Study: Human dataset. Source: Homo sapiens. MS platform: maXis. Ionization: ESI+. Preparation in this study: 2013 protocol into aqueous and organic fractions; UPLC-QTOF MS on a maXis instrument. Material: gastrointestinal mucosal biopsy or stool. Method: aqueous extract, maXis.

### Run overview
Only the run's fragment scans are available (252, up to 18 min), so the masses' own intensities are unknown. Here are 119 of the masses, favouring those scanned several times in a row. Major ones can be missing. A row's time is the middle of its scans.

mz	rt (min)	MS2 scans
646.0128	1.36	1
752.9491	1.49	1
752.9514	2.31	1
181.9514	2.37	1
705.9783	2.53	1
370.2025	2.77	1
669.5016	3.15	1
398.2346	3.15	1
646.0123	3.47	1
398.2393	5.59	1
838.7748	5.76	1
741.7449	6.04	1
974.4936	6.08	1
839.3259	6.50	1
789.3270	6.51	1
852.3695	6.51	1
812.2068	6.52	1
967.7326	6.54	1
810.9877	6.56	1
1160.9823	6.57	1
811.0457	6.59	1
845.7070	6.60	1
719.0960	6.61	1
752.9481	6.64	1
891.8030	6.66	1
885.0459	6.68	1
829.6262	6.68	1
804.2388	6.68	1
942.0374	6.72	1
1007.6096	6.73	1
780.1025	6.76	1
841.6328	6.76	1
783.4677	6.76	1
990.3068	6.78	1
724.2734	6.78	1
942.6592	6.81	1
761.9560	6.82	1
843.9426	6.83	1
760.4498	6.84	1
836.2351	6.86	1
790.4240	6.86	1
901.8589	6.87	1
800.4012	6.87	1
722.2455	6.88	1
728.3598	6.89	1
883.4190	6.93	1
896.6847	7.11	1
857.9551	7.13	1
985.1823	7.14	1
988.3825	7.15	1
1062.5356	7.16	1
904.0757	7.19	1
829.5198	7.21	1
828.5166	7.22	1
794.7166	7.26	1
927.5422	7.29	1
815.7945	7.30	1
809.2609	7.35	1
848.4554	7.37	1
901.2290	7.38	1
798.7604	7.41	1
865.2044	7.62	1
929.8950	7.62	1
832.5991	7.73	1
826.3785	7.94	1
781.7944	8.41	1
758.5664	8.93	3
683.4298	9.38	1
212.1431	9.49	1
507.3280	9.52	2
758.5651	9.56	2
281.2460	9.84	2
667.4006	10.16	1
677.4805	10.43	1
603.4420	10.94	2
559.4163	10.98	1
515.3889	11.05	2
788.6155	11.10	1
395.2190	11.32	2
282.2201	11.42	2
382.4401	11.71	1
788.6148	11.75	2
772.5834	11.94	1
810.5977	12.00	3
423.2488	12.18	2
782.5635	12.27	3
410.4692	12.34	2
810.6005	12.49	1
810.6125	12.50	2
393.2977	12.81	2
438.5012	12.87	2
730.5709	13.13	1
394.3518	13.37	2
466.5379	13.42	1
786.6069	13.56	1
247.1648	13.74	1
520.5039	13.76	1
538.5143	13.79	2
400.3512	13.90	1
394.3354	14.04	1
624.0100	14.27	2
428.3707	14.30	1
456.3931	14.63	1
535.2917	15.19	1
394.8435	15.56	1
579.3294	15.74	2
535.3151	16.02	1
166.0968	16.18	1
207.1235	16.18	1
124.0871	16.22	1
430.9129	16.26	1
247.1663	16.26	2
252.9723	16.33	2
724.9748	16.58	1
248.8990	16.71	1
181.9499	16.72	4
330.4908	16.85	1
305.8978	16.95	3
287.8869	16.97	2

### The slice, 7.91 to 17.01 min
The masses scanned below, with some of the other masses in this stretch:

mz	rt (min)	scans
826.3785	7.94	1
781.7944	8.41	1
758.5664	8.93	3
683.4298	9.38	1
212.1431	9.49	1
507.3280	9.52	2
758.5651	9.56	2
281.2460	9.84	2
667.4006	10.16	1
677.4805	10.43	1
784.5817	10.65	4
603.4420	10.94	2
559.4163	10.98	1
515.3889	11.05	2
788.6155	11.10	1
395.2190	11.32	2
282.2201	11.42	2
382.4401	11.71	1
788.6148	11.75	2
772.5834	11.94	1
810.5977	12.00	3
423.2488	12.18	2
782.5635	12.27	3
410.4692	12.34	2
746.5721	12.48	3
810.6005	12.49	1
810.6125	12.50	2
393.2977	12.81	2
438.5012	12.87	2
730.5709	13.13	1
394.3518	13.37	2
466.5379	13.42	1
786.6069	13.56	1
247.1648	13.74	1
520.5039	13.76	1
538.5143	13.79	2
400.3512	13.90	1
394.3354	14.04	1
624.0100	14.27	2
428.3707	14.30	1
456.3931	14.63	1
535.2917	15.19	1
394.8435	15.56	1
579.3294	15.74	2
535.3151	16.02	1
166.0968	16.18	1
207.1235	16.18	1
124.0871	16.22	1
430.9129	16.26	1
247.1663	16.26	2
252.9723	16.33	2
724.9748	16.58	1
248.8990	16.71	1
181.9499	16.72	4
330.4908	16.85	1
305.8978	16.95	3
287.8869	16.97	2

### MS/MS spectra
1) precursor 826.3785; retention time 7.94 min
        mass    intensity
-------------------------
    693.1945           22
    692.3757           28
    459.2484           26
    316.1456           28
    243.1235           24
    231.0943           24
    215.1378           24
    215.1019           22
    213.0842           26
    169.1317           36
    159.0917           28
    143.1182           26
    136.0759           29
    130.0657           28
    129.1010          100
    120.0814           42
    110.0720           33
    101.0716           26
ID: Low-mass fragments fit 130.0657 C9H8N+, 120.0814 C8H10N+, 101.0716 C4H9N2O+.

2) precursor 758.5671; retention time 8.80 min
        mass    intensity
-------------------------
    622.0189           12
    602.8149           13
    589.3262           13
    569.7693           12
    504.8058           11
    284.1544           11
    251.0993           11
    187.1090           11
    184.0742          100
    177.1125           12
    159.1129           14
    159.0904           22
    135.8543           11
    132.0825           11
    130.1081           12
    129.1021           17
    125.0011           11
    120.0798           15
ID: [M+H]+ of PC 34:2, C42H80NO8P (rule-based lipid annotation).
Peak assignments: m/z 120.0798 C8H10N+

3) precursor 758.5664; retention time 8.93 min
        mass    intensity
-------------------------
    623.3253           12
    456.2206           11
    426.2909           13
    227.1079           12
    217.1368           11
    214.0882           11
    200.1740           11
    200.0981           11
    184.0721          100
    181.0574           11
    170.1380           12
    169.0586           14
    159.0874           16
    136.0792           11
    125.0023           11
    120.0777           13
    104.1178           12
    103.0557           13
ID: Level 3: PC 34:2 | C42H80NO8P | [M+H]+.
Peak assignments: m/z 227.1079 C15H15O2+ | m/z 184.0721 C5H15NO4P+

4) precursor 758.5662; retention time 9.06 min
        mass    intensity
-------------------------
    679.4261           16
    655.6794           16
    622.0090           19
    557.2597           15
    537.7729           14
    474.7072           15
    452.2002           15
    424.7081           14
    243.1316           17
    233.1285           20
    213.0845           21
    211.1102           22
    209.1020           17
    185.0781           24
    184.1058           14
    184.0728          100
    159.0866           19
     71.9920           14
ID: Fragments are those of a phosphatidylcholine. Mass fits PC 34:2, C42H80NO8P, as [M+H]+. Only the total of carbons and double bonds is known.
Peak assignments: m/z 233.1285 C11H22O3P+ | m/z 184.0728 C5H15NO4P+

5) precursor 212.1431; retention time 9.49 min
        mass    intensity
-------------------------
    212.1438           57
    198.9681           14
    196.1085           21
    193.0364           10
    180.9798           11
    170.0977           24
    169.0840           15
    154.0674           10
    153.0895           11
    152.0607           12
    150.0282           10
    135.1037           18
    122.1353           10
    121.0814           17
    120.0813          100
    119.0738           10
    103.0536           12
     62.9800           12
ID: Ion C15H18N+, likely [M+H]+ of C15H17N; structure open.
Peak assignments: m/z 212.1438 C15H18N+ precursor | m/z 120.0813 C8H10N+ | m/z 103.0536 C8H7+

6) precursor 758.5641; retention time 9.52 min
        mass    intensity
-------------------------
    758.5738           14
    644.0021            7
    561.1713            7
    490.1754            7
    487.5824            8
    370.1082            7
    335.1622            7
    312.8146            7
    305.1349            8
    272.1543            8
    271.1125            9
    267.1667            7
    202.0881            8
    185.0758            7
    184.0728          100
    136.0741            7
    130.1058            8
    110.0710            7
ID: Lipid: PC 34:2 (C42H80NO8P, [M+H]+).
Peak assignments: m/z 758.5738 C42H81NO8P+ precursor | m/z 271.1125 C20H15O+ | m/z 184.0728 C5H15NO4P+ | m/z 136.0741 C8H10NO+

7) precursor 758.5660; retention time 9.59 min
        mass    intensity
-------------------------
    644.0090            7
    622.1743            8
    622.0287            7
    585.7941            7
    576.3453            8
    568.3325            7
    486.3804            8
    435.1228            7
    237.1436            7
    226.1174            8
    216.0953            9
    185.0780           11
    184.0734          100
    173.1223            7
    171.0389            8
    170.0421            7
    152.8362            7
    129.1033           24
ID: Level 3: PC 34:2 | C42H80NO8P | [M+H]+. Sum composition; the individual chains are not resolved.
Peak assignments: m/z 184.0734 C5H15NO4P+

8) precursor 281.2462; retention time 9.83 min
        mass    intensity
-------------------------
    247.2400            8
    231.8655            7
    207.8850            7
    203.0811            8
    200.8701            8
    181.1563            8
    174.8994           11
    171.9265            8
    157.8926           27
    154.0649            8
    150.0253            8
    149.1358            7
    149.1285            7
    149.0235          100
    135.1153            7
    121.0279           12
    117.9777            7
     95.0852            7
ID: Ion formula probably C18H33O2+. Much of the strong signal is not assigned to this ion.

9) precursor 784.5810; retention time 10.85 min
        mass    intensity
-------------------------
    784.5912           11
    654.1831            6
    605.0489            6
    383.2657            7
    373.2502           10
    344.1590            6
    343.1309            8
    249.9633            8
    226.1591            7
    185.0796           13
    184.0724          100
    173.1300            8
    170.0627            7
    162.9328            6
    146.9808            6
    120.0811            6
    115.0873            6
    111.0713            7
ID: Ion C44H83NO8P+, likely [M+H]+ of C44H82NO8P; structure open.
Peak assignments: m/z 784.5912 C44H83NO8P+ precursor | m/z 226.1591 C16H20N+ | m/z 185.0796 C9H13O4+ | m/z 184.0724 C5H15NO4P+ | m/z 120.0811 C8H10N+

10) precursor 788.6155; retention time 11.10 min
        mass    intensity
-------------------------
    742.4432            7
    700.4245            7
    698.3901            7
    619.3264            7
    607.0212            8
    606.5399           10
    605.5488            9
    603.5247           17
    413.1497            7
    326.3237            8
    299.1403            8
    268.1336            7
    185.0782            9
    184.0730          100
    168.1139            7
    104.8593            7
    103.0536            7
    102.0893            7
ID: Lipid: PC 36:1 (C44H86NO8P, [M+H]+).
Peak assignments: m/z 605.5488 C39H73O4+ | m/z 268.1336 C17H18NO2+ | m/z 184.0730 C5H15NO4P+ | m/z 103.0536 C8H7+

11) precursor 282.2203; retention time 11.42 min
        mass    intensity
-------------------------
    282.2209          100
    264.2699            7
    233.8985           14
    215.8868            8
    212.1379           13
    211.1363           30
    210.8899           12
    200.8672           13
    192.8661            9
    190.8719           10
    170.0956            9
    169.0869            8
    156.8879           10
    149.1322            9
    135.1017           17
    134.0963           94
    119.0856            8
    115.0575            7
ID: Ion C20H28N+, likely [M+H]+ of C20H27N; structure open.
Ranked candidates for C20H27N [M+H]+: N-phenyl-4-(2,4,4-trimethylpentan-2-yl)aniline, CC(C)(C)CC(C)(C)c1ccc(Nc2ccccc2)cc1 (0.20) | DBDPA, CC(C)(C)c1ccc(Nc2ccc(C(C)(C)C)cc2)cc1 (0.19) | other (0.61)
Peak assignments: m/z 282.2209 C20H28N+ precursor | m/z 170.0956 C12H12N+ | m/z 149.1322 C11H17+ | m/z 134.0963 C9H12N+ | m/z 119.0856 C9H11+

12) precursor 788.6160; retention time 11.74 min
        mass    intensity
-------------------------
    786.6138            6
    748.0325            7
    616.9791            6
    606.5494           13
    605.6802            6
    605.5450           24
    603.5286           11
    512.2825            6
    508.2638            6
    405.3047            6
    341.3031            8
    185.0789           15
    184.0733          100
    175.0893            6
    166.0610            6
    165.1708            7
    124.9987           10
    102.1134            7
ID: Fragments are those of a phosphatidylcholine. Mass fits PC 36:1, C44H86NO8P, as [M+H]+.
Peak assignments: m/z 603.5286 C39H71O4+ | m/z 341.3031 C21H41O3+ | m/z 184.0733 C5H15NO4P+ | m/z 166.0610 C5H13NO3P+ | m/z 124.9987 C2H6O4P+

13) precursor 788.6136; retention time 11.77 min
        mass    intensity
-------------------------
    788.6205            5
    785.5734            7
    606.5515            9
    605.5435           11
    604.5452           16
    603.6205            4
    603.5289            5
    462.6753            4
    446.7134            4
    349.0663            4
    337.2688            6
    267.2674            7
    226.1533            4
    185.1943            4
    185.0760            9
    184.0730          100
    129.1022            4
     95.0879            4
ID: [M+H]+ of PC 36:1, C44H86NO8P (rule-based lipid annotation).
Peak assignments: m/z 788.6205 C44H87NO8P+ precursor | m/z 603.5289 C39H71O4+ | m/z 267.2674 C18H35O+ | m/z 184.0730 C5H15NO4P+

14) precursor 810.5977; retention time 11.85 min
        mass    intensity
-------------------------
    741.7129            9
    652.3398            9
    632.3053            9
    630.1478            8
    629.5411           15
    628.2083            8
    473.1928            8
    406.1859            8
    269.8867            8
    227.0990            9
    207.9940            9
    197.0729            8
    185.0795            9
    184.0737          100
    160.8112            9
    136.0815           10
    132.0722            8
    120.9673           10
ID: [M+H]+ of PC 38:4, C46H84NO8P (rule-based lipid annotation). Only the total of carbons and double bonds is known.
Peak assignments: m/z 120.9673 C2H2O4P+

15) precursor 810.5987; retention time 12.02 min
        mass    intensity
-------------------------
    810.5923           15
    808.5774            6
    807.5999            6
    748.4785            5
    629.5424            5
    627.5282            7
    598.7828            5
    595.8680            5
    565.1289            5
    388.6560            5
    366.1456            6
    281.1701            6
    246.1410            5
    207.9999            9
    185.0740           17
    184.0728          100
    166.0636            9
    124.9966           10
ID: Probably PC 38:4, C46H84NO8P, as [M+H]+.
Peak assignments: m/z 810.5923 C46H85NO8P+ precursor | m/z 207.9999 C5H7NO6P+ | m/z 184.0728 C5H15NO4P+

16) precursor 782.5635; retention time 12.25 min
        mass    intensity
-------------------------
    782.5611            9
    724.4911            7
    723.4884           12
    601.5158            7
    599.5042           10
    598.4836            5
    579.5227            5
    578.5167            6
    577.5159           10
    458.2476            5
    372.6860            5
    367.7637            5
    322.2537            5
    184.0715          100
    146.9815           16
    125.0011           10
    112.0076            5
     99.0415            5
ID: Ion formula probably C42H82NNaO8P+. Likely class: Glycerophospholipids.
Peak assignments: m/z 782.5611 C42H82NNaO8P+ precursor | m/z 724.4911 C38H72NNaO8P+ | m/z 723.4884 C39H73NaO8P+ | m/z 322.2537 C23H32N+ | m/z 146.9815 C2H5NaO4P+ | m/z 99.0415 C3H8NaO2+

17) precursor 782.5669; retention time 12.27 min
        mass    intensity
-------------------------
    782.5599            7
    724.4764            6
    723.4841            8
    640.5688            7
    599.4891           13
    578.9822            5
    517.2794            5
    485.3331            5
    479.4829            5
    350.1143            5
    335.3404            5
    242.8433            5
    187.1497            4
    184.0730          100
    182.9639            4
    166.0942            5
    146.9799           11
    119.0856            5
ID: Ion C44H81NO8P+, likely [M+H]+ of C44H80NO8P; structure open.
Peak assignments: m/z 782.5599 C44H81NO8P+ precursor | m/z 479.4829 C32H63O2+ | m/z 184.0730 C5H15NO4P+ | m/z 119.0856 C9H11+

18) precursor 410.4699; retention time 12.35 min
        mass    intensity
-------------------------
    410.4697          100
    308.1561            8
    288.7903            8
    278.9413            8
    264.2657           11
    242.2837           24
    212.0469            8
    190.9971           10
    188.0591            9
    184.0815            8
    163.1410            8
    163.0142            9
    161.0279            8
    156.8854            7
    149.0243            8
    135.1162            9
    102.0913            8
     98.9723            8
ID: Ion formula probably C28H60N+.

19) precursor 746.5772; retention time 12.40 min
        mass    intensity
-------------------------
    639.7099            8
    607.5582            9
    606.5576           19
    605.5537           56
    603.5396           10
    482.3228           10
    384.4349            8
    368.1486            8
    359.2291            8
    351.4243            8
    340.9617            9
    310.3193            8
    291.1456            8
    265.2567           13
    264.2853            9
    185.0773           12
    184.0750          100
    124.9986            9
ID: Losses from the precursor: C2H8NO4P to 605.5537.

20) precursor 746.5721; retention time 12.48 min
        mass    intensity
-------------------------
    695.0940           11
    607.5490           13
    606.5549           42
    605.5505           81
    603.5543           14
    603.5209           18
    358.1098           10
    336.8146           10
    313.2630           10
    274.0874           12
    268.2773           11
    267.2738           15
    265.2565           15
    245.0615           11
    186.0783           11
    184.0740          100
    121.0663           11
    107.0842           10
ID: Ion formula probably C41H81NO8P+. Likely class: Glycerophospholipids.
Peak assignments: m/z 606.5549 C35H77NO4P+ | m/z 605.5505 C39H73O4+ | m/z 107.0842 C8H11+

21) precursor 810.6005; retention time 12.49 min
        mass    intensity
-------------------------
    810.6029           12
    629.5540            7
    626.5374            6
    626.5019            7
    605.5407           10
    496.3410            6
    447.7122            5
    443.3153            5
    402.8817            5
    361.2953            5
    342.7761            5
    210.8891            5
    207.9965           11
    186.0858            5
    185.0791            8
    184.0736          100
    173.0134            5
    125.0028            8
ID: Level 3: PC 38:4 | C46H84NO8P | [M+H]+.
Peak assignments: m/z 810.6029 C46H85NO8P+ precursor | m/z 629.5540 C41H73O4+ | m/z 496.3410 C24H51NO7P+ | m/z 361.2953 C20H41O5+

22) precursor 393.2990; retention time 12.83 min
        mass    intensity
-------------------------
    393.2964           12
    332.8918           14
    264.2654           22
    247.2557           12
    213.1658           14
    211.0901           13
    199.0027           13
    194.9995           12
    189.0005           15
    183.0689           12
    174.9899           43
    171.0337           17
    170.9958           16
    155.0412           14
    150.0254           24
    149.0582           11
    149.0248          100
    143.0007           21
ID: Ion formula probably C22H42NaO4+. A better scan would help confirm this. Much of the strong signal is not assigned to this ion.

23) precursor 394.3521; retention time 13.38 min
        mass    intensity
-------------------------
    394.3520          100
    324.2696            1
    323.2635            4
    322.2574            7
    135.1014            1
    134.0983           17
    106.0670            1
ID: Ion formula probably C21H48NO5+. This spectrum alone may not be enough to confirm it.

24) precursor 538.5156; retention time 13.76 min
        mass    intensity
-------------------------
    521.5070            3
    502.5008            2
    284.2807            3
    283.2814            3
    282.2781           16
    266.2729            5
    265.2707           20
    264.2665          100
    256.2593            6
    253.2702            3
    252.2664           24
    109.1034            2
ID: [M+H]+ of Cer 18:1;O2/16:0, C34H67NO3 (rule-based lipid annotation).
Peak assignments: m/z 282.2781 C18H36NO+ | m/z 264.2665 C18H34N+ | m/z 252.2664 C17H34N+

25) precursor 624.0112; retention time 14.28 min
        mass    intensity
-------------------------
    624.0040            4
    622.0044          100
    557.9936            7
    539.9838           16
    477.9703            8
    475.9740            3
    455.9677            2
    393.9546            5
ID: Likely inorganic or metal-containing ion.

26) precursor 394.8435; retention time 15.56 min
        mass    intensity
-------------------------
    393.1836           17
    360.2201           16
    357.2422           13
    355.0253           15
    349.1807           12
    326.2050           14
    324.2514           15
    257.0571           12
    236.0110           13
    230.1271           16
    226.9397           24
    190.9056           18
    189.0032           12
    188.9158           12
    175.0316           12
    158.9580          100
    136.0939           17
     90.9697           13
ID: Ion formula probably C12H5BrKO4S2+. Much of the strong signal is not assigned to this ion.

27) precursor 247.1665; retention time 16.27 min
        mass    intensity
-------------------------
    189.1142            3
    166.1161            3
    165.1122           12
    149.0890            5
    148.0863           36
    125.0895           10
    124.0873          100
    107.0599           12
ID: Ion formula probably C12H19N6+.
Peak assignments: m/z 165.1122 C8H13N4+ | m/z 148.0863 C8H10N3+ | m/z 124.0873 C6H10N3+ | m/z 107.0599 C6H7N2+

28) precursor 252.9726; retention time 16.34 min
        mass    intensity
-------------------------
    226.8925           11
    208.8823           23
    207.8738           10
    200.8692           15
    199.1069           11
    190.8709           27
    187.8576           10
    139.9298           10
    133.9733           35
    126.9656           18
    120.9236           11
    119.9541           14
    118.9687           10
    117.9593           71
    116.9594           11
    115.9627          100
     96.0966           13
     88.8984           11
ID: Likely inorganic or metal-containing ion. A better scan would help confirm this.

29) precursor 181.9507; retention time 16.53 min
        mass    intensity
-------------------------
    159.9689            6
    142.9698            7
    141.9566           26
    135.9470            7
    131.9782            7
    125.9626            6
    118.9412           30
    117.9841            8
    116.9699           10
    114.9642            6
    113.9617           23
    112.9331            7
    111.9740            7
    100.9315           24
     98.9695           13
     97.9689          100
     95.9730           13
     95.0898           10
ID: Likely inorganic or metal-containing ion.

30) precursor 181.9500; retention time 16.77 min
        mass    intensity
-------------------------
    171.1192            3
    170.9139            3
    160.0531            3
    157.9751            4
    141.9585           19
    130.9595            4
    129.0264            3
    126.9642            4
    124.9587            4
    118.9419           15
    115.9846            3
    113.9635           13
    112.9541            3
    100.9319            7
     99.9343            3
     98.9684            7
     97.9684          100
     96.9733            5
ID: Likely inorganic or metal-containing ion.

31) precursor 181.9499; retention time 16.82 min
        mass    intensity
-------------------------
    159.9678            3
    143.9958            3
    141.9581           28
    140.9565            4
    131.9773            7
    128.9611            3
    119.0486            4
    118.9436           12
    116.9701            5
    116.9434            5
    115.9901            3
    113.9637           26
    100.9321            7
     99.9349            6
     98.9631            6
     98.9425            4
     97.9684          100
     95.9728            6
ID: Likely inorganic or metal-containing ion.

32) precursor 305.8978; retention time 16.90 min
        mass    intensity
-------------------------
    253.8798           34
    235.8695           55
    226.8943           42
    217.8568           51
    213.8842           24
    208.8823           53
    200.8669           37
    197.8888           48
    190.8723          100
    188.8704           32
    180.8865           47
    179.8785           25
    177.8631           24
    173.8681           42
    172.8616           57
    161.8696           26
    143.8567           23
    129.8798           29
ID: Likely inorganic or metal-containing ion.

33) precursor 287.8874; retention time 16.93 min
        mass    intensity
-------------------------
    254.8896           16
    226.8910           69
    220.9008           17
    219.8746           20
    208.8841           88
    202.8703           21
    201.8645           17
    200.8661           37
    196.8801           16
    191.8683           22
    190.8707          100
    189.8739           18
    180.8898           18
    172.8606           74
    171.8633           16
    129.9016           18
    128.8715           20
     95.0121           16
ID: Likely inorganic or metal-containing ion. A better scan would help confirm this.

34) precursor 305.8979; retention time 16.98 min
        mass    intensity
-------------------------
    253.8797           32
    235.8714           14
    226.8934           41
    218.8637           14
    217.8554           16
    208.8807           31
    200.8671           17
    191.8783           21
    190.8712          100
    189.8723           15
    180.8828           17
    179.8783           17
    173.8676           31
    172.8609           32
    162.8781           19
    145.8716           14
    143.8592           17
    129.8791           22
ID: Likely inorganic or metal-containing ion.

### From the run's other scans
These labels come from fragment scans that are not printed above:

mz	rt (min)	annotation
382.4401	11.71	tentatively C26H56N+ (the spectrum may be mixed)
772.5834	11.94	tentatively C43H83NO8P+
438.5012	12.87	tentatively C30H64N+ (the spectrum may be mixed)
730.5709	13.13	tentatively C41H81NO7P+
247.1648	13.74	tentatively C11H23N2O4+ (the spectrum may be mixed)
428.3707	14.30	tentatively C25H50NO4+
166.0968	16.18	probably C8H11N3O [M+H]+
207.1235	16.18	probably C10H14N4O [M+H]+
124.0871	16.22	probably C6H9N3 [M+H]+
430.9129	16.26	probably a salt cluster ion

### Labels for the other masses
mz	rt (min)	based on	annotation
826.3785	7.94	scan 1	unknown
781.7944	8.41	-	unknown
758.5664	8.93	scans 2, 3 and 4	PC 34:2, C42H80NO8P [M+H]+
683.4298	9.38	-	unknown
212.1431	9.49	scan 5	probably C15H17N [M+H]+
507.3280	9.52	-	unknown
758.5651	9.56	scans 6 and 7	PC 34:2, C42H80NO8P [M+H]+
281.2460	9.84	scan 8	tentatively C18H33O2+ (the spectrum may be mixed)
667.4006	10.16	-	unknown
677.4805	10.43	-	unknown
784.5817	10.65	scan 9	probably C44H82NO8P [M+H]+
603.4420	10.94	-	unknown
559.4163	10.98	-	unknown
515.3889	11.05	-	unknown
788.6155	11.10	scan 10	PC 36:1, C44H86NO8P [M+H]+
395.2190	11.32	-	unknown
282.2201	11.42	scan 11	probably C20H27N [M+H]+
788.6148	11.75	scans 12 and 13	PC 36:1, C44H86NO8P [M+H]+
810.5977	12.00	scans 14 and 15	PC 38:4, C46H84NO8P [M+H]+
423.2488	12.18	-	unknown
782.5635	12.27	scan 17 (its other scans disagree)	probably C44H80NO8P [M+H]+
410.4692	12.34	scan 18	tentatively C28H60N+
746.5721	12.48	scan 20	tentatively C41H81NO8P+
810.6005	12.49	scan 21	PC 38:4, C46H84NO8P [M+H]+
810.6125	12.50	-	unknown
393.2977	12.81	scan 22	tentatively C22H42NaO4+ (the spectrum may be mixed)
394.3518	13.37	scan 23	tentatively C21H48NO5+
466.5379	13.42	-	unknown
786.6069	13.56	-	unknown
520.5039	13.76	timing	probably [M+H-H2O]+ of the molecule that gives 538.5143 (Cer 18:1;O2/16:0)
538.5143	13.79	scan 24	Cer 18:1;O2/16:0, C34H67NO3 [M+H]+
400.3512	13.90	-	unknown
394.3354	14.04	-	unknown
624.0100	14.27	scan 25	probably an inorganic or metal-containing ion
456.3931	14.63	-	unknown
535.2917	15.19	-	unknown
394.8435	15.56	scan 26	tentatively C12H5BrKO4S2+ (the spectrum may be mixed)
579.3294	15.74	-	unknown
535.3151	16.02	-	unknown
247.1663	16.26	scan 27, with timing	probably [2M+H]+ of the molecule that gives 124.0871 (C6H9N3)
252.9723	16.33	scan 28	probably an inorganic or metal-containing ion
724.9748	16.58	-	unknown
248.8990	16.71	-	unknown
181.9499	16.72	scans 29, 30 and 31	probably an inorganic or metal-containing ion
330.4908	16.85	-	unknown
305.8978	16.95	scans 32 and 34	probably an inorganic or metal-containing ion
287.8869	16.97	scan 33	probably an inorganic or metal-containing ion

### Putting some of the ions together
- At 13.79 min, 2 masses probably come from one molecule, Cer 18:1;O2/16:0 (C34H67NO3): 538.5143 [M+H]+ and 520.5039 [M+H-H2O]+.
- At 16.22 min, 2 masses probably come from one molecule, C6H9N3: 124.0871 [M+H]+ and 247.1663 [2M+H]+.